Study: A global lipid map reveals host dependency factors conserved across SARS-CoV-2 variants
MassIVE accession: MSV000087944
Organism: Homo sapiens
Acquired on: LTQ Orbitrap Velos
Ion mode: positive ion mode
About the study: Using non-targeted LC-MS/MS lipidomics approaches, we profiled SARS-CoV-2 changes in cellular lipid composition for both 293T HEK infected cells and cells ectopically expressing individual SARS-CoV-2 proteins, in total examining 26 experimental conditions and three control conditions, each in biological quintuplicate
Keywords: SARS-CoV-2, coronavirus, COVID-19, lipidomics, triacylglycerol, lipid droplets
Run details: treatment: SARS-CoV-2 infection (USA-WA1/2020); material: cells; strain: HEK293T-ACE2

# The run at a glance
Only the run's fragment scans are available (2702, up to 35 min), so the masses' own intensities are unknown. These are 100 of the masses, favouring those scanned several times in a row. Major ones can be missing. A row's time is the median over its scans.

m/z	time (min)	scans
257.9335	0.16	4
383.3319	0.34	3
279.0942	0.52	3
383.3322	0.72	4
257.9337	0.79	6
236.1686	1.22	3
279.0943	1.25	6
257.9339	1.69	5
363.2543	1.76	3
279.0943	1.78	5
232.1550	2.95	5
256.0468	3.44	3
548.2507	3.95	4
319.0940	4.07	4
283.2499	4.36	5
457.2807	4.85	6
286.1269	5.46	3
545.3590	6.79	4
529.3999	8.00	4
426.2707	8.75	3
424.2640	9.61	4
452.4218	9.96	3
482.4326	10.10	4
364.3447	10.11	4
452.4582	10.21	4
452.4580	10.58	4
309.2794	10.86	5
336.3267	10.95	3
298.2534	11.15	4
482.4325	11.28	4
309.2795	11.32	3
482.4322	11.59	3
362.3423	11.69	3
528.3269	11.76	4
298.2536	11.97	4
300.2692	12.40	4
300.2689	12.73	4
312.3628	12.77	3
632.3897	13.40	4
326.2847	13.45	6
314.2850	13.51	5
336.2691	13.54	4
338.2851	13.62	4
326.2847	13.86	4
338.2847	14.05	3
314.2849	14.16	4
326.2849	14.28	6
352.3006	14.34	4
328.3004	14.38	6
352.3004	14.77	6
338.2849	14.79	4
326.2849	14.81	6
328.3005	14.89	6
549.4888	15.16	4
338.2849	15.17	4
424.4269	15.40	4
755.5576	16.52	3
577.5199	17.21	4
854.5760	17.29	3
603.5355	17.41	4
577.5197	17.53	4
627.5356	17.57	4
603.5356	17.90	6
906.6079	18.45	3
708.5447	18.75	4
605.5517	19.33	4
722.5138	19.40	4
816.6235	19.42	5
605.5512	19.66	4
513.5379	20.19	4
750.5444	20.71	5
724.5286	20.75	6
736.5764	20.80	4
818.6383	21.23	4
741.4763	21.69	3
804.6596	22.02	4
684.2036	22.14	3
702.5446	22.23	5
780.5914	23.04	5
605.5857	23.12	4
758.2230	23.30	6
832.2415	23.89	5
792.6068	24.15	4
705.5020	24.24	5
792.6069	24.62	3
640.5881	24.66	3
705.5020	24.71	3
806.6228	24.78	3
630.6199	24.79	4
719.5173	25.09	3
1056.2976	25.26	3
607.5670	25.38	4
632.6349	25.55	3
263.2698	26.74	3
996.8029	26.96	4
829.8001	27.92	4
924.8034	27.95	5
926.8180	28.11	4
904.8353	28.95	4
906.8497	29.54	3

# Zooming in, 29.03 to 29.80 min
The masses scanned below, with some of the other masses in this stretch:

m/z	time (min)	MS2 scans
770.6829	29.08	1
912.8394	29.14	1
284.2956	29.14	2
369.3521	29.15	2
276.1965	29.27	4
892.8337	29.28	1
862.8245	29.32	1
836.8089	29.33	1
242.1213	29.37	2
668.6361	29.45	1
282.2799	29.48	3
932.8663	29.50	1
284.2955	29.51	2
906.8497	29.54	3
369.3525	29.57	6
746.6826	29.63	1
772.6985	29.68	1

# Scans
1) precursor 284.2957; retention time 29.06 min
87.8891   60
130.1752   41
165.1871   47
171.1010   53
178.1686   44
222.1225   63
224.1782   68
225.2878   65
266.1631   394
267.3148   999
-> Tentative composition C18H38NO+. A better scan would help confirm this. Much of the strong signal is not assigned to this ion.

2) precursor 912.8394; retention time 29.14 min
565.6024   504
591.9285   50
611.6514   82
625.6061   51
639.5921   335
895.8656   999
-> Tentative composition C59H110NO5+. A better scan would help confirm this. Much of the strong signal is not assigned to this ion.

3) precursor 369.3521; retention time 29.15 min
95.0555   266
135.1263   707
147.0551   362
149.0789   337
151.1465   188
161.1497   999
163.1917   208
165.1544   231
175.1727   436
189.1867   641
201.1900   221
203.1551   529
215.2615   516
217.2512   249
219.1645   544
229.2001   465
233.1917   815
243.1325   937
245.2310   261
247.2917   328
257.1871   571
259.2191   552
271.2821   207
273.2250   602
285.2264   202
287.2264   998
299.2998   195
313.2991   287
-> Ion formula C27H45+; adduct and structure open. A better scan would help confirm this. Much of the strong signal is not assigned to this ion.

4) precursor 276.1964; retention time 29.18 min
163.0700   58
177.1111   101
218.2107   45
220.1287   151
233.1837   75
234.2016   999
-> Ion formula C17H26NO2+; adduct and structure open. A better scan would help confirm this. Much of the strong signal is not assigned to this ion.

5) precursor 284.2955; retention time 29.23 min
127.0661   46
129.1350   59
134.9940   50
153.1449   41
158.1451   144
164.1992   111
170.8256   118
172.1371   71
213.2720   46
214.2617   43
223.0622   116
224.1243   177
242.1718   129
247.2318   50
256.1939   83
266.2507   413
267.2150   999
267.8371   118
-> Tentative composition C18H38NO+. Much of the strong signal is not assigned to this ion.

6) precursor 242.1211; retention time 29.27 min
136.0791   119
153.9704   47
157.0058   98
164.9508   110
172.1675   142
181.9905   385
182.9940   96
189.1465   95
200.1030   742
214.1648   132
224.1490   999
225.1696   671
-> Tentative composition C12H20NO2S+. A better scan would help confirm this. Much of the strong signal is not assigned to this ion.

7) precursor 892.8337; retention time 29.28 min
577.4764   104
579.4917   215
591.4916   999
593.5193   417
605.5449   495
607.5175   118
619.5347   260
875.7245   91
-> Ion formula C56H110NO6+; adduct and structure open. Much of the strong signal is not assigned to this ion.

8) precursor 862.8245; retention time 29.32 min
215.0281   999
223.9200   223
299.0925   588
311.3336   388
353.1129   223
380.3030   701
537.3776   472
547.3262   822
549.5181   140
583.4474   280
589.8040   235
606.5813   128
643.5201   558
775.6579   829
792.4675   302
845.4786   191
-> Ion formula C55H108NO5+; adduct and structure open. A better scan would help confirm this. Much of the strong signal is not assigned to this ion.

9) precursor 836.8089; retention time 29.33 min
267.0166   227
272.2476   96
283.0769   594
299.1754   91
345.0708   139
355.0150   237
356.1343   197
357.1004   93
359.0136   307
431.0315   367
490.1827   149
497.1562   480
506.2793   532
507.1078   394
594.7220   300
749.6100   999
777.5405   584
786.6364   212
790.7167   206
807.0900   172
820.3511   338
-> Tentative composition C53H106NO5+. A better scan would help confirm this. Much of the strong signal is not assigned to this ion.

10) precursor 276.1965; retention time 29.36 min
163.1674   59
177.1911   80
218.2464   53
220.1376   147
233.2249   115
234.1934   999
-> Ion formula C17H26NO2+; adduct and structure open. A better scan would help confirm this. Much of the strong signal is not assigned to this ion.

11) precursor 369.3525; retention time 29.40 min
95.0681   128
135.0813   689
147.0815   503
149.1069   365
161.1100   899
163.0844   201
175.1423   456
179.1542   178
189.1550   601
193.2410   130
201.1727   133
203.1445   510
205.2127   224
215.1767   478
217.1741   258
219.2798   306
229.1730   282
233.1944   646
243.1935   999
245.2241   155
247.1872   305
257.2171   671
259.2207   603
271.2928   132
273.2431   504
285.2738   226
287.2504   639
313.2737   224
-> Ion formula C27H45+; adduct and structure open. A better scan would help confirm this. Much of the strong signal is not assigned to this ion.

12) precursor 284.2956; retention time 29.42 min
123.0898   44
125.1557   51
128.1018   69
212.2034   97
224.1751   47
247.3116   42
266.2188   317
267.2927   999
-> Tentative composition C18H38NO+. (p = 0.87)

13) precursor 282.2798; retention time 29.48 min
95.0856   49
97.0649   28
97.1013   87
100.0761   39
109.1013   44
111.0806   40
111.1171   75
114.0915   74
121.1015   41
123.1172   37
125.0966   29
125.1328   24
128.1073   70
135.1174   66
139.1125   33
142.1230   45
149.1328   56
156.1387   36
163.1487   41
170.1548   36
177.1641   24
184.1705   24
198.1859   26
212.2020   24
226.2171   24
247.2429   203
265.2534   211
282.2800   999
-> Tentatively the lipid FA 18:1 amide (C18H35NO, [M+H]+). (p = 0.61).
Peak assignments: 282.2800 = C18H36NO+ precursor; 265.2534 = C18H33O+ (loss of NH3); 247.2429 = C18H31+ (loss of H2O + NH3); 226.2171 = C14H28NO+ (loss of C4H8); 212.2020 = C13H26NO+ (loss of C5H10); 198.1859 = C12H24NO+ (loss of C6H12); 184.1705 = C11H22NO+ (loss of C7H14); 170.1548 = C10H20NO+ (loss of C8H16); 156.1387 = C9H18NO+ (loss of C9H18); 149.1328 = C11H17+; 142.1230 = C8H16NO+ (loss of C10H20); 139.1125 = C9H15O+ (loss of C9H21N); 135.1174 = C10H15+; 128.1073 = C7H14NO+ (loss of C11H22); 125.1328 = C9H17+ (loss of C9H19NO); 125.0966 = C8H13O+ (loss of C10H23N); 123.1172 = C9H15+ (loss of C9H21NO); 121.1015 = C9H13+; 114.0915 = C6H12NO+ (loss of C12H24); 111.1171 = C8H15+ (loss of C10H21NO); 111.0806 = C7H11O+ (loss of C11H25N); 109.1013 = C8H13+ (loss of C10H23NO); 100.0761 = C5H10NO+ (loss of C13H26); 97.1013 = C7H13+ (loss of C11H23NO); 97.0649 = C6H9O+ (loss of C12H27N); 95.0856 = C7H11+ (loss of C11H25NO)

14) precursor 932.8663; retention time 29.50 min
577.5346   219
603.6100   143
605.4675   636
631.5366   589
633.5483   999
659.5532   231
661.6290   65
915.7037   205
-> Likely formula C59H110O6 ([M+NH4]+, ion C59H114NO6+). Much of the strong signal is not assigned to this ion.

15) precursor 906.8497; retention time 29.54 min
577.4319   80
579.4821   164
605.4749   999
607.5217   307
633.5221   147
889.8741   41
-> Tentative composition C57H112NO6+. Much of the strong signal is not assigned to this ion.

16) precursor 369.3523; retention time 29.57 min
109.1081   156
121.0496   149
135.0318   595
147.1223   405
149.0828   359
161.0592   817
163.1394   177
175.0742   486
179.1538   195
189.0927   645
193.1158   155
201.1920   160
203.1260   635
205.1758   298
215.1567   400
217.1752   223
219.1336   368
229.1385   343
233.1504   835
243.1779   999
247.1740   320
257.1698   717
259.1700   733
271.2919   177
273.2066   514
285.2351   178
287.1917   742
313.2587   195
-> Ion formula C27H45+; adduct and structure open. A better scan would help confirm this. Much of the strong signal is not assigned to this ion.

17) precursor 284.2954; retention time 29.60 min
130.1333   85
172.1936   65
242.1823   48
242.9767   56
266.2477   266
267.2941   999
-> Ion formula C18H38NO+; adduct and structure open.

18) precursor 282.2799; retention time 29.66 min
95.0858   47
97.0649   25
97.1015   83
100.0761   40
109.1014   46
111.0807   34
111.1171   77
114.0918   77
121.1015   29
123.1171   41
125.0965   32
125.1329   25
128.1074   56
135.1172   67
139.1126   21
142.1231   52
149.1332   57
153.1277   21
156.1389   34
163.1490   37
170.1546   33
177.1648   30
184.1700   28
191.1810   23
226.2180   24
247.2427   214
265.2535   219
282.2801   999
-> Tentatively the lipid FA 18:1 amide (C18H35NO, [M+H]+). (p = 0.61).
Peak assignments: 282.2801 = C18H36NO+ precursor; 265.2535 = C18H33O+ (loss of NH3); 247.2427 = C18H31+ (loss of H2O + NH3); 226.2180 = C14H28NO+ (loss of C4H8); 184.1700 = C11H22NO+ (loss of C7H14); 170.1546 = C10H20NO+ (loss of C8H16); 156.1389 = C9H18NO+ (loss of C9H18); 153.1277 = C10H17O+ (loss of C8H19N); 149.1332 = C11H17+; 142.1231 = C8H16NO+ (loss of C10H20); 139.1126 = C9H15O+ (loss of C9H21N); 135.1172 = C10H15+; 128.1074 = C7H14NO+ (loss of C11H22); 125.1329 = C9H17+ (loss of C9H19NO); 125.0965 = C8H13O+ (loss of C10H23N); 123.1171 = C9H15+ (loss of C9H21NO); 121.1015 = C9H13+; 114.0918 = C6H12NO+ (loss of C12H24); 111.1171 = C8H15+ (loss of C10H21NO); 111.0807 = C7H11O+ (loss of C11H25N); 109.1014 = C8H13+ (loss of C10H23NO); 100.0761 = C5H10NO+ (loss of C13H26); 97.1015 = C7H13+ (loss of C11H23NO); 97.0649 = C6H9O+ (loss of C12H27N); 95.0858 = C7H11+ (loss of C11H25NO)

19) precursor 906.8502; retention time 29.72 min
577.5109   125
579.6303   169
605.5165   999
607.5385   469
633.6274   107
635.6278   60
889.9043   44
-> Ion formula C57H112NO6+; adduct and structure open. Much of the strong signal is not assigned to this ion.

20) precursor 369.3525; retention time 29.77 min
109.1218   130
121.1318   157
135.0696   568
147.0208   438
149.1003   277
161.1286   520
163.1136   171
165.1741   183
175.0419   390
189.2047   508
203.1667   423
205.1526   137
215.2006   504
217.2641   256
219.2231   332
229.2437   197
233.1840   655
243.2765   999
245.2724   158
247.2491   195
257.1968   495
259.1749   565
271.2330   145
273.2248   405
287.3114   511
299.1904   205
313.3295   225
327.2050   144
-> Ion formula C27H45+; adduct and structure open. A better scan would help confirm this. Much of the strong signal is not assigned to this ion.

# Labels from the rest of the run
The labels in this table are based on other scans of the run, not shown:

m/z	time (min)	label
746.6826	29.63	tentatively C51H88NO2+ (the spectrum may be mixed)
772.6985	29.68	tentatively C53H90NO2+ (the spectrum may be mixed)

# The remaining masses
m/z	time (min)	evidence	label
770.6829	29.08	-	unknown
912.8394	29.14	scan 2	tentatively C59H110NO5+ (the spectrum may be mixed)
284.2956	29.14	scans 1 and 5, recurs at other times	tentatively C18H38NO+ (the spectrum may be mixed) (perhaps background, or a peak's tail)
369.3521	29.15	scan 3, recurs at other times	probably C27H45+ (the spectrum may be mixed) (perhaps background, or a peak's tail)
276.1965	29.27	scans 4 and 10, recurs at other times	probably C17H26NO2+ (the spectrum may be mixed) (perhaps background, or a peak's tail)
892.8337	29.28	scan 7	probably C56H110NO6+ (the spectrum may be mixed)
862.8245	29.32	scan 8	probably C55H108NO5+ (the spectrum may be mixed)
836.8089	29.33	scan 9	tentatively C53H106NO5+ (the spectrum may be mixed)
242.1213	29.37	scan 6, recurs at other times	tentatively C12H20NO2S+ (the spectrum may be mixed) (perhaps background, or a peak's tail)
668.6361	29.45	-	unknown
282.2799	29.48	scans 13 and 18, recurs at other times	tentatively FA 18:1 amide, C18H35NO [M+H]+, usually a lab contaminant (perhaps background, or a peak's tail)
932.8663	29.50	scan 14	probably C59H110O6 [M+NH4]+ (the spectrum may be mixed)
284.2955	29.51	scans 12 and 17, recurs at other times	tentatively C18H38NO+ (perhaps background, or a peak's tail)
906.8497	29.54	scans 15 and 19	tentatively C57H112NO6+ (the spectrum may be mixed)
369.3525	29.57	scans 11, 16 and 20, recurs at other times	probably C27H45+ (the spectrum may be mixed) (perhaps background, or a peak's tail)